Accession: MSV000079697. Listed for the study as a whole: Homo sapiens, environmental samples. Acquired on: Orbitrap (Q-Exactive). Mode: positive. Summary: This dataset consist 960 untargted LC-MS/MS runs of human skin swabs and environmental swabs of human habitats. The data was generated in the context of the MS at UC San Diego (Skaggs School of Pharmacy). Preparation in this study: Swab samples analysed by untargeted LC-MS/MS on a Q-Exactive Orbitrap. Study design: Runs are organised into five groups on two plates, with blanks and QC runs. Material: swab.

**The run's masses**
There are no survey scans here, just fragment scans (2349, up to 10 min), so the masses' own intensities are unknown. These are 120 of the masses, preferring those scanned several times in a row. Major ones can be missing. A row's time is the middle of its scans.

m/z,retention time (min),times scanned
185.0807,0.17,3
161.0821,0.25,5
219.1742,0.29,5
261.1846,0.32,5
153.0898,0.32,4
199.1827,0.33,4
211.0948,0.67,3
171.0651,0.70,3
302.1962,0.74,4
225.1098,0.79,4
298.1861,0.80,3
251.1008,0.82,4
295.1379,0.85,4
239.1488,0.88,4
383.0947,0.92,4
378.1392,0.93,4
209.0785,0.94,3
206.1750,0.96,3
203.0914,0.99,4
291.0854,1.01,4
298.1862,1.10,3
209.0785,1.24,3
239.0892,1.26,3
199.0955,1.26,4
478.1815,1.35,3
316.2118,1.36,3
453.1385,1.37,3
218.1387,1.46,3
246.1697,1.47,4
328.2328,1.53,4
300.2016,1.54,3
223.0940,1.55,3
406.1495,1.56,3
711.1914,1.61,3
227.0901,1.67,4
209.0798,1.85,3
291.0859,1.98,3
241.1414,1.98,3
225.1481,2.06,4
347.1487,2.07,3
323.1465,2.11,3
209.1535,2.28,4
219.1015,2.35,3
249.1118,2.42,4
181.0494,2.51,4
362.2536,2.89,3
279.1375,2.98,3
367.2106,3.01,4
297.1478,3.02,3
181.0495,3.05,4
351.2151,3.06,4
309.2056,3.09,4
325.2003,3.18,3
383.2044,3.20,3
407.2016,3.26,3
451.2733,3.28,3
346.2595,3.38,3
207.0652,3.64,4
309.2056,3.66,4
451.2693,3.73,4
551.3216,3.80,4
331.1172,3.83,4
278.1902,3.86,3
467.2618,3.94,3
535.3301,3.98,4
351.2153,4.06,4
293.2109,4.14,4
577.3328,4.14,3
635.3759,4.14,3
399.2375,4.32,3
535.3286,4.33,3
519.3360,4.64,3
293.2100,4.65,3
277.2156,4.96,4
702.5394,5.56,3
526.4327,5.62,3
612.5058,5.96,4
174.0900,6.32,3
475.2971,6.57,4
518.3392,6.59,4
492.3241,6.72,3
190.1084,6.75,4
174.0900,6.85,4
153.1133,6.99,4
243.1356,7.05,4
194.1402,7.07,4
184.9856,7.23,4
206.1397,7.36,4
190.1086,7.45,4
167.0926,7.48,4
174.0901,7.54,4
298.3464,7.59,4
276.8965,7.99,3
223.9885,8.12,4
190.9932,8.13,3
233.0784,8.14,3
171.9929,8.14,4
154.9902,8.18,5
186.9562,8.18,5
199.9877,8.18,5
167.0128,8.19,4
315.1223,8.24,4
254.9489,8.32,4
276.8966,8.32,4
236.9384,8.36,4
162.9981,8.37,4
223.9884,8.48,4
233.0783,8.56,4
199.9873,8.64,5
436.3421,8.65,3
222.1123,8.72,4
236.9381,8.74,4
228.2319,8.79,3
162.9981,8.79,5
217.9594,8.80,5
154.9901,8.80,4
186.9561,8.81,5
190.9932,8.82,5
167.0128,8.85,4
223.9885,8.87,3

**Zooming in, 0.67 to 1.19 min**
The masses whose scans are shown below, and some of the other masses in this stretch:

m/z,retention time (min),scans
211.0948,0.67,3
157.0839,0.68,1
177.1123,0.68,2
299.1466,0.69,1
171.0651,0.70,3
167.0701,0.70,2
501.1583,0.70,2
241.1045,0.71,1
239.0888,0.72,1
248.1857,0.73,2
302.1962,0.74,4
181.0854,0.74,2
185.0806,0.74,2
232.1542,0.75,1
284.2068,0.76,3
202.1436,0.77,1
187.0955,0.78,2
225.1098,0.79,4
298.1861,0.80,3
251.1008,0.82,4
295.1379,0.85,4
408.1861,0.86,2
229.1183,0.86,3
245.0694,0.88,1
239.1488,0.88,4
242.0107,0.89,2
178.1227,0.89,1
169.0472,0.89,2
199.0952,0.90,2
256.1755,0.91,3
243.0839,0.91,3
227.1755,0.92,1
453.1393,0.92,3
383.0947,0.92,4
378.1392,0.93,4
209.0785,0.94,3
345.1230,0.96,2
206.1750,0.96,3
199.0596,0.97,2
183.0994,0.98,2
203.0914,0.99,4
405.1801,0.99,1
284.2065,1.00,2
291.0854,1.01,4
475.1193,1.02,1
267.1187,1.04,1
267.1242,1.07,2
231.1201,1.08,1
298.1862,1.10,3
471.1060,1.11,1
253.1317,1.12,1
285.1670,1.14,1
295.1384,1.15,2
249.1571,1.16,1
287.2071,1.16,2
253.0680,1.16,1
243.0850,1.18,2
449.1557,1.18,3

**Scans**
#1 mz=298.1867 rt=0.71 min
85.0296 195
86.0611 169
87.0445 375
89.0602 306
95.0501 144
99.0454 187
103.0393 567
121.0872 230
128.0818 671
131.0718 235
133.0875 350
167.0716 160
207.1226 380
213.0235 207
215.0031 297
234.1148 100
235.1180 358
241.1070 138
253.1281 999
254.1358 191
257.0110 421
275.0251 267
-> C12H28NO7+; most likely C12H24O7 as [M+NH4]+. No structure assigned. A better scan would help confirm this. Confidence 0.87.
Peak formulas, by exact mass: m/z 253.1281 C10H21O7+ (loss of C2H7N) | m/z 235.1180 C10H19O6+ | m/z 207.1226 C9H19O5+ (loss of C3H9NO2) | m/z 103.0393 C4H7O3+ | m/z 95.0501 C6H7O+ | m/z 89.0602 C4H9O2+ | m/z 87.0445 C4H7O2+

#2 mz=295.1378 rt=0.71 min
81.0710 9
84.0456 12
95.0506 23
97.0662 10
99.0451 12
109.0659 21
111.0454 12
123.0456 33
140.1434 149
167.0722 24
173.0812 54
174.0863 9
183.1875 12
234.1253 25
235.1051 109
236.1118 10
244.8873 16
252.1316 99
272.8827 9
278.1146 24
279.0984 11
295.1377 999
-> Neutral losses: HNCO to 252.1316.

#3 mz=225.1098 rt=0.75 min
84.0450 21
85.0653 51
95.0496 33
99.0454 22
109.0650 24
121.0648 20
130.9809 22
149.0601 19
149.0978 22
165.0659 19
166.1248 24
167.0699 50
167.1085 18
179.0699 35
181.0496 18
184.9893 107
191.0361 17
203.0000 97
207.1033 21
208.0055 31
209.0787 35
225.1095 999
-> Tentative composition C10H18NaO4+. A better scan would help confirm this.

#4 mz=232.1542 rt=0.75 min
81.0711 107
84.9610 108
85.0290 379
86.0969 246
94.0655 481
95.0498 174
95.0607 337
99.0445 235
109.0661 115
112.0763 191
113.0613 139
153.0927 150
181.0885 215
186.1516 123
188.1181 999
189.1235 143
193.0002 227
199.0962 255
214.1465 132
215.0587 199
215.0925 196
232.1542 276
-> Ion formula C11H22NO4+; adduct and structure open. Some main peaks are unassigned, so the spectrum may be mixed.

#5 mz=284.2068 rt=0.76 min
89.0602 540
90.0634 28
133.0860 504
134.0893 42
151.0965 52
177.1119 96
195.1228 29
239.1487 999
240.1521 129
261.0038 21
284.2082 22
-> Tentatively 3,6,9,12,15-Pentaoxaheptadecan-1-ol, CCOCCOCCOCCOCCOCCO (C12H26O6, [M+NH4]+). Confidence 0.55.
Chance of each structure for C12H26O6 [M+NH4]+: 0.55 3,6,9,12,15-Pentaoxaheptadecan-1-ol, CCOCCOCCOCCOCCOCCO | 0.45 none of these
Peak formulas, by exact mass: m/z 284.2082 C12H30NO6+ precursor | m/z 239.1487 C10H23O6+ (loss of C2H7N) | m/z 151.0965 C6H15O4+ | m/z 133.0860 C6H13O3+ | m/z 89.0602 C4H9O2+

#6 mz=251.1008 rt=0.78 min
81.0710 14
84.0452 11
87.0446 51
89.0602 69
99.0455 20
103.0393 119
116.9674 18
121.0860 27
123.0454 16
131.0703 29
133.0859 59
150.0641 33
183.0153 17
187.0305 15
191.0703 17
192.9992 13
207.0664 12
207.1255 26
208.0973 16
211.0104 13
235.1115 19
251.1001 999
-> Tentative composition C10H16N2NaO4+. Confidence 0.56.
Chance of each structure for C10H16N2O4 [M+Na]+: 0.14 3-(3,6-dioxo-5-propan-2-ylpiperazin-2-yl)propanoic acid, CC(C)C1NC(=O)C(CCC(=O)O)NC1=O | 0.86 none of these
Peak formulas, by exact mass: m/z 251.1001 C10H16N2NaO4+ precursor | m/z 133.0859 C6H13O3+ | m/z 131.0703 C6H11O3+ | m/z 121.0860 C5H13O3+ | m/z 103.0393 C4H7O3+ | m/z 89.0602 C4H9O2+ | m/z 87.0446 C4H7O2+ | m/z 84.0452 C4H6NO+

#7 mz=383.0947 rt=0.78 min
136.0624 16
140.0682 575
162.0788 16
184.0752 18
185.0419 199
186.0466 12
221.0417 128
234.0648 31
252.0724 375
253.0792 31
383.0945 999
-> Tentative composition C15H20NaO10+.

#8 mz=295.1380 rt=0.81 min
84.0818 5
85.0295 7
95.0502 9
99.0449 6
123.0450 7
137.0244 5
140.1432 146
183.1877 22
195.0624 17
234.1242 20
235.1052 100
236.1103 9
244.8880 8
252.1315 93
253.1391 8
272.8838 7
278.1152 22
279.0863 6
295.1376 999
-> Neutral losses: HNCO to 252.1315. Low-mass fragments fit 140.1432 C9H18N+.

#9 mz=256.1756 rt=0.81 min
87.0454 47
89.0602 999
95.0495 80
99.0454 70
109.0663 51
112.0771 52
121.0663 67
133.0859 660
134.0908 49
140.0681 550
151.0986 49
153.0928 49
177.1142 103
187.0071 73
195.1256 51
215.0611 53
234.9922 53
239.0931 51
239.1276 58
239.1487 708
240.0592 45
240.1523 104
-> Tentative composition C10H26NO6+. A better scan would help confirm this. Confidence 0.82.
Chance of each structure for C10H22O6 [M+NH4]+: 0.14 pentaethylene glycol, OCCOCCOCCOCCOCCO | 0.86 none of these
Peak formulas, by exact mass: m/z 239.1487 C10H23O6+ (loss of NH3) | m/z 133.0859 C6H13O3+ | m/z 95.0495 C6H7O+ | m/z 89.0602 C4H9O2+

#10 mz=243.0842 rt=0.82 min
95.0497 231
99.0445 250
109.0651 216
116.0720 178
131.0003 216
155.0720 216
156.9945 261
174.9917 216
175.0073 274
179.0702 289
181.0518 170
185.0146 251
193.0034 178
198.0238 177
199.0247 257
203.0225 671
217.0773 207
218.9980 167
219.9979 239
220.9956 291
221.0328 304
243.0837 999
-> Tentative composition C9H16NaO6+. This ion alone may not settle the call. Some main peaks are unassigned, so the spectrum may be mixed.

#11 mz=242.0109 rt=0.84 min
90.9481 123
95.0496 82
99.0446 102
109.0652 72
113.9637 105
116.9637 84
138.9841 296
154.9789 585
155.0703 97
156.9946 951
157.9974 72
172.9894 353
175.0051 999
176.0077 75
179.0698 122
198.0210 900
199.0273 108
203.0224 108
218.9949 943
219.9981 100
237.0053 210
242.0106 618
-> Probably not a sample metabolite as such: iron adduct ion, FeC8H12NO4+. Confidence 0.91.

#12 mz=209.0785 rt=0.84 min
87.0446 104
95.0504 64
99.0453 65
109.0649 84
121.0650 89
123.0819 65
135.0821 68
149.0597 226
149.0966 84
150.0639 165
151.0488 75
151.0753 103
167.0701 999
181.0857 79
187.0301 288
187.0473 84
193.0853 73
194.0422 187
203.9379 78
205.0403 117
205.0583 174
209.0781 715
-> Tentative composition C9H14NaO4+. A better scan would help confirm this. Confidence 0.72.
Peak formulas, by exact mass: m/z 209.0781 C9H14NaO4+ precursor | m/z 167.0701 C9H11O3+ | m/z 151.0753 C9H11O2+ | m/z 149.0597 C9H9O2+ | m/z 121.0650 C8H9O+ | m/z 109.0649 C7H9O+ | m/z 87.0446 C4H7O2+

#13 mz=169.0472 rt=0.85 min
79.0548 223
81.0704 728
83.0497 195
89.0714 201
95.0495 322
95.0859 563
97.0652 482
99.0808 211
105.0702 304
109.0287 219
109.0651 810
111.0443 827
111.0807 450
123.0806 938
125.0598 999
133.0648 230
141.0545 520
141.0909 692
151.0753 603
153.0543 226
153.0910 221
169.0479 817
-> Tentative composition C6H10NaO4+. A better scan would help confirm this.

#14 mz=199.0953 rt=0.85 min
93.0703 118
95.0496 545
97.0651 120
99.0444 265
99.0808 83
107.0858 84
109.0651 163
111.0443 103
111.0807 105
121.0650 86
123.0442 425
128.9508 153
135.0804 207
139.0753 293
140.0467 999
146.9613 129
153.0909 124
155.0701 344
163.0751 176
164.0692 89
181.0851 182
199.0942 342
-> Tentative composition C10H15O4+. A better scan would help confirm this. Confidence 0.75.
Peak formulas, by exact mass: m/z 181.0851 C10H13O3+ (loss of H2O) | m/z 163.0751 C10H11O2+ (loss of 2 H2O) | m/z 155.0701 C8H11O3+ (loss of C2H4O) | m/z 153.0909 C9H13O2+ (loss of CH2O2) | m/z 140.0467 C7H8O3+• | m/z 139.0753 C8H11O2+ (loss of C2H4O2) | m/z 135.0804 C9H11O+ (loss of CH2O2 + H2O) | m/z 123.0442 C7H7O2+ (loss of C3H8O2) | m/z 121.0650 C8H9O+ (loss of C2H6O3) | m/z 111.0807 C7H11O+ (loss of C3H4O3) | m/z 111.0443 C6H7O2+ (loss of C4H8O2) | m/z 109.0651 C7H9O+ (loss of C3H6O3) | m/z 107.0858 C8H11+ (loss of C2H4O4) | m/z 99.0808 C6H11O+ | m/z 99.0444 C5H7O2+ | m/z 97.0651 C6H9O+ | m/z 95.0496 C6H7O+ | m/z 93.0703 C7H9+

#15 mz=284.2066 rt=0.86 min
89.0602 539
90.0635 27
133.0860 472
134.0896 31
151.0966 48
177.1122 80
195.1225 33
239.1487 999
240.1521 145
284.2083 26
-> Tentatively 3,6,9,12,15-Pentaoxaheptadecan-1-ol, CCOCCOCCOCCOCCOCCO (C12H26O6, [M+NH4]+). Confidence 0.55.
Chance of each structure for C12H26O6 [M+NH4]+: 0.55 3,6,9,12,15-Pentaoxaheptadecan-1-ol, CCOCCOCCOCCOCCOCCO | 0.45 none of these
Peak formulas, by exact mass: m/z 284.2083 C12H30NO6+ precursor | m/z 239.1487 C10H23O6+ (loss of C2H7N) | m/z 151.0966 C6H15O4+ | m/z 133.0860 C6H13O3+ | m/z 89.0602 C4H9O2+

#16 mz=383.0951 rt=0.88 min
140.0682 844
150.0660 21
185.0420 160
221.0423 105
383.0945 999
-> Ion formula C15H20NaO10+; adduct and structure open.

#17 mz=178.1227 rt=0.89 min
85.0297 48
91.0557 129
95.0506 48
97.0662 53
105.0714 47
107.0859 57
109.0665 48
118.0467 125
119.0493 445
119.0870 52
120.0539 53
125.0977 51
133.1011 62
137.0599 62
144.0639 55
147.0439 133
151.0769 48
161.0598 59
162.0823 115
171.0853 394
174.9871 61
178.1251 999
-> Neutral losses: CH3NO to 133.1011, C3H9N to 119.0493. Low-mass fragments fit 133.1011 C10H13+, 107.0859 C8H11+.

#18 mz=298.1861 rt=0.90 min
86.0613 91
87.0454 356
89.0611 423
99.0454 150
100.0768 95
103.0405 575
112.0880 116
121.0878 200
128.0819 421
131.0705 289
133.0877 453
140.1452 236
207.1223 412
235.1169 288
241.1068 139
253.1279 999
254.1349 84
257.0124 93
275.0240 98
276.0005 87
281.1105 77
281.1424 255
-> Ion formula C12H28NO7+; adduct and structure open. A better scan would help confirm this. Confidence 0.97.
Peak formulas, by exact mass: m/z 253.1279 C10H21O7+ (loss of C2H7N) | m/z 235.1169 C10H19O6+ | m/z 207.1223 C9H19O5+ (loss of C3H9NO2) | m/z 131.0705 C6H11O3+

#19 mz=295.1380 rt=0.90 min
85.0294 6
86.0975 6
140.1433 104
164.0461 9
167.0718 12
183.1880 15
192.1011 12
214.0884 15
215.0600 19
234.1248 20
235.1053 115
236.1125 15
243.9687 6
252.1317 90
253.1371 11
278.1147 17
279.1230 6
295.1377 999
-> Neutral losses: HNCO to 252.1317. Low-mass fragments fit 140.1433 C9H18N+.

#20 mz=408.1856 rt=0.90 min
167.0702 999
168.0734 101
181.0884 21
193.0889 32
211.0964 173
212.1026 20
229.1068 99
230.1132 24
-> [M+NH4]+ of C17H26O10; a weak lead is COc1cc(CC(O)CO)cc(OC)c1OC1OC(CO)C(O)C(O)C1O or something close to it. Confidence 0.53.
Peak formulas, by exact mass: m/z 229.1068 C11H17O5+ | m/z 211.0964 C11H15O4+ | m/z 167.0702 C9H11O3+

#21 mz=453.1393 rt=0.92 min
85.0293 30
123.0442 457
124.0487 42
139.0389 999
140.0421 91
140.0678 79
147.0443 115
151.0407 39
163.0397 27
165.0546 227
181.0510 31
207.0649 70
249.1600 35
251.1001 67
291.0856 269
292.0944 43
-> [M+H]+ of C21H24O11; a weak lead is Catechin 7-O-glucopyranoside, OCC1OC(Oc2cc(O)c3c(c2)OC(c2ccc(O)c(O)c2)C(O)C3)C(O)C(O)C1O or something close to it. Confidence 0.50.
Peak formulas, by exact mass: m/z 291.0856 C15H15O6+ | m/z 207.0649 C11H11O4+ | m/z 165.0546 C9H9O3+ | m/z 147.0443 C9H7O2+ | m/z 139.0389 C7H7O3+ | m/z 123.0442 C7H7O2+

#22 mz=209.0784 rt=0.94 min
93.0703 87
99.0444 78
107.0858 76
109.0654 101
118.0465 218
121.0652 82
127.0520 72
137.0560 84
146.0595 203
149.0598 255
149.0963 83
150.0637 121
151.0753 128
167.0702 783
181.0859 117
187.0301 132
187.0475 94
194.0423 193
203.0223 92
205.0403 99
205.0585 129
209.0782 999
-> Low-mass fragments fit 109.0654 C7H9O+, 107.0858 C8H11+, 99.0444 C5H7O2+, 93.0703 C7H9+.

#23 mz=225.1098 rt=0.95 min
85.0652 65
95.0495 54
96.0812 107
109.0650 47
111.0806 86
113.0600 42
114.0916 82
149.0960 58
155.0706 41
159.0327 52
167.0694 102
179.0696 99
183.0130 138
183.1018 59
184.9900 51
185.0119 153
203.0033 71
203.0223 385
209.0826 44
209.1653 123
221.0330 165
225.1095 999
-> C10H18NaO4+; most likely C10H18O4 as [M+Na]+. No structure assigned.

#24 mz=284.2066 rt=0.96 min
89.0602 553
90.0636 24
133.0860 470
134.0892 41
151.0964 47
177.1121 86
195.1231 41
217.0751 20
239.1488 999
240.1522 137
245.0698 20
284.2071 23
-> Tentatively 3,6,9,12,15-Pentaoxaheptadecan-1-ol, CCOCCOCCOCCOCCOCCO (C12H26O6, [M+NH4]+). Confidence 0.55.
Chance of each structure for C12H26O6 [M+NH4]+: 0.55 3,6,9,12,15-Pentaoxaheptadecan-1-ol, CCOCCOCCOCCOCCOCCO | 0.45 none of these
Peak formulas, by exact mass: m/z 284.2071 C12H30NO6+ precursor | m/z 239.1488 C10H23O6+ (loss of C2H7N) | m/z 195.1231 C8H19O5+ (loss of C4H11NO) | m/z 151.0964 C6H15O4+ | m/z 133.0860 C6H13O3+ | m/z 89.0602 C4H9O2+

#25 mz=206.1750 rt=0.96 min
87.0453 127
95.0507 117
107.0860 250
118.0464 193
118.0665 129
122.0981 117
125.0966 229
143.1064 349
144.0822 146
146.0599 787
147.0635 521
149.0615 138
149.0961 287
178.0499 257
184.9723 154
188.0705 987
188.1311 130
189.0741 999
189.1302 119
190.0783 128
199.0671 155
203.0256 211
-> Tentative composition C10H24NO3+. Some main peaks are unassigned, so the spectrum may be mixed.

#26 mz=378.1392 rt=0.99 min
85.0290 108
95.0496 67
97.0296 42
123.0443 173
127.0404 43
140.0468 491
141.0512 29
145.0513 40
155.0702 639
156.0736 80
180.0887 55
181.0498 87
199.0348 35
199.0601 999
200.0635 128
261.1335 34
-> [M+NH4]+ of C15H20O10: Glucosyringic acid, COc1cc(C(=O)O)cc(OC)c1OC1OC(CO)C(O)C(O)C1O, or an isomer much like it. Confidence 0.94.
Chance of each structure for C15H20O10 [M+NH4]+: 0.40 Glucosyringic acid, COc1cc(C(=O)O)cc(OC)c1OC1OC(CO)C(O)C(O)C1O | 0.12 Benzoic acid + 1O, 2MeO, O-Hex, COc1cc(C(=O)OC2OC(CO)C(O)C(O)C2O)cc(OC)c1O | 0.48 none of these
Peak formulas, by exact mass: m/z 199.0601 C9H11O5+ | m/z 181.0498 C9H9O4+ | m/z 155.0702 C8H11O3+ | m/z 140.0468 C7H8O3+• | m/z 123.0443 C7H7O2+ | m/z 95.0496 C6H7O+ | m/z 85.0290 C4H5O2+

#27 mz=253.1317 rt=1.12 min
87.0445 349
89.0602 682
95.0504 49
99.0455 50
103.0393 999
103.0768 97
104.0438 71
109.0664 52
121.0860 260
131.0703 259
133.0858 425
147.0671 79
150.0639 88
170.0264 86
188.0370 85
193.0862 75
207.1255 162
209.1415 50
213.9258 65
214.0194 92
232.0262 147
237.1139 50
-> Neutral losses: CH2O2 to 207.1255. Low-mass fragments fit 133.0858 C6H13O3+, 131.0703 C6H11O3+, 121.0860 C5H13O3+, 103.0393 C4H7O3+, 89.0602 C4H9O2+, 87.0445 C4H7O2+. Commonly read as 133.0858 (polyethylene glycol unit), 89.0602 (polyethylene glycol unit), though other structures fit.

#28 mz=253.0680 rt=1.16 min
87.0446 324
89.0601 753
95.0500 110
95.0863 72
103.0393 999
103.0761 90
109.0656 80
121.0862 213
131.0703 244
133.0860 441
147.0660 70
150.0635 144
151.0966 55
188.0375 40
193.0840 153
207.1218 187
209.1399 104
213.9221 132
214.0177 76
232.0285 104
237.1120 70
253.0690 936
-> C10H14NaO6+; most likely C10H14O6 as [M+Na]+. No structure assigned. Confidence 0.79.
Peak formulas, by exact mass: m/z 253.0690 C10H14NaO6+ precursor | m/z 147.0660 C6H11O4+ | m/z 133.0860 C6H13O3+ | m/z 131.0703 C6H11O3+ | m/z 109.0656 C7H9O+ | m/z 103.0761 C5H11O2+ | m/z 103.0393 C4H7O3+ | m/z 95.0863 C7H11+ | m/z 95.0500 C6H7O+ | m/z 89.0601 C4H9O2+ | m/z 87.0446 C4H7O2+

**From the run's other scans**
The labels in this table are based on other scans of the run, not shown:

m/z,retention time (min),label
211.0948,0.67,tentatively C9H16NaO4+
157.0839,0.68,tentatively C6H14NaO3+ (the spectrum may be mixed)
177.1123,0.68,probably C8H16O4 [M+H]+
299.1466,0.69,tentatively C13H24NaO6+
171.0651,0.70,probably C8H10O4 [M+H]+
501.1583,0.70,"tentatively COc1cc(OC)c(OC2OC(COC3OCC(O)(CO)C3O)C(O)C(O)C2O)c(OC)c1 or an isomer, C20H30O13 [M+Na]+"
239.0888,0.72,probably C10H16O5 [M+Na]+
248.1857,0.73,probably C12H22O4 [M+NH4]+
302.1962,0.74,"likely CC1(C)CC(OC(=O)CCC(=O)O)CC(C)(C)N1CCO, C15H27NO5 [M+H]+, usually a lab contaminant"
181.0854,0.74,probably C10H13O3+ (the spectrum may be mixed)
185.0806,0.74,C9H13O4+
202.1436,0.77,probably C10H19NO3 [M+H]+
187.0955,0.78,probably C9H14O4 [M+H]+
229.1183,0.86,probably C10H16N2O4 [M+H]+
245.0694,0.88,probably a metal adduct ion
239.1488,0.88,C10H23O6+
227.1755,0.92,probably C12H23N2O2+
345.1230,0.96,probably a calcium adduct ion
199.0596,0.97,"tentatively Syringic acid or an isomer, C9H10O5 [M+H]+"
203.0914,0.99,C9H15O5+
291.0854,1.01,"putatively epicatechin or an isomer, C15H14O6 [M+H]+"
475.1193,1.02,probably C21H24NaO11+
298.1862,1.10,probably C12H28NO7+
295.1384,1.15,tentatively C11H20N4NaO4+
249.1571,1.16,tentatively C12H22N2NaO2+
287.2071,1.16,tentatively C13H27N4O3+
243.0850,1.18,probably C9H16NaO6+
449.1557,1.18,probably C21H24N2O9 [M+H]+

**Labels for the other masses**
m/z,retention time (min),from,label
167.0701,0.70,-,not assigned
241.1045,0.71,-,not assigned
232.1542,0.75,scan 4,probably C11H22NO4+ (the spectrum may be mixed)
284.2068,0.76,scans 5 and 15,"tentatively 3,6,9,12,15-Pentaoxaheptadecan-1-ol, C12H26O6 [M+NH4]+, usually a lab contaminant"
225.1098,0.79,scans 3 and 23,probably C10H18O4 [M+Na]+
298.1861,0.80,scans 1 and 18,probably C12H24O7 [M+NH4]+
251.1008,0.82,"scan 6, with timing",probably [M+Na]+ of the molecule that gives 229.1183 (C10H16N2O4)
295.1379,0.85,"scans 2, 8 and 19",not assigned
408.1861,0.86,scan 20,"tentatively COc1cc(CC(O)CO)cc(OC)c1OC1OC(CO)C(O)C(O)C1O or an isomer, C17H26O10 [M+NH4]+"
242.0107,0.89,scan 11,probably an iron adduct ion
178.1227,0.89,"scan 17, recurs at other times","not assigned (perhaps background, or a peak's tail)"
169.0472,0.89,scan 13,tentatively C6H10NaO4+
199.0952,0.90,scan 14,tentatively C10H15O4+
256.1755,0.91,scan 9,tentatively C10H26NO6+
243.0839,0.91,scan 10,tentatively C9H16NaO6+ (the spectrum may be mixed)
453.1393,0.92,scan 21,"tentatively Catechin 7-O-glucopyranoside or an isomer, C21H24O11 [M+H]+"
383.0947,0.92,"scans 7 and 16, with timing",probably [M+Na]+ of the molecule that gives 378.1392 (Glucosyringic acid or an isomer)
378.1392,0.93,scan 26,"Glucosyringic acid or an isomer, C15H20O10 [M+NH4]+"
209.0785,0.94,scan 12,tentatively C9H14NaO4+
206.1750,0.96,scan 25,tentatively C10H24NO3+ (the spectrum may be mixed)
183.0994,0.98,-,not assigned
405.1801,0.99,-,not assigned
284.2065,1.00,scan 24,"tentatively 3,6,9,12,15-Pentaoxaheptadecan-1-ol, C12H26O6 [M+NH4]+, usually a lab contaminant"
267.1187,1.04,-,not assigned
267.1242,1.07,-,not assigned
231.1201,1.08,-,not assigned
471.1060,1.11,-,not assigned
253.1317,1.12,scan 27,not assigned
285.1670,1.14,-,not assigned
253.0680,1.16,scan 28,probably C10H14O6 [M+Na]+

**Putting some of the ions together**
- At 0.86 min, 2 masses probably come from one molecule, C10H16N2O4: 229.1183 [M+H]+ and 251.1008 [M+Na]+.
- At 0.93 min, 2 masses probably come from one molecule, Glucosyringic acid or an isomer (C15H20O10): 378.1392 [M+NH4]+ and 383.0947 [M+Na]+.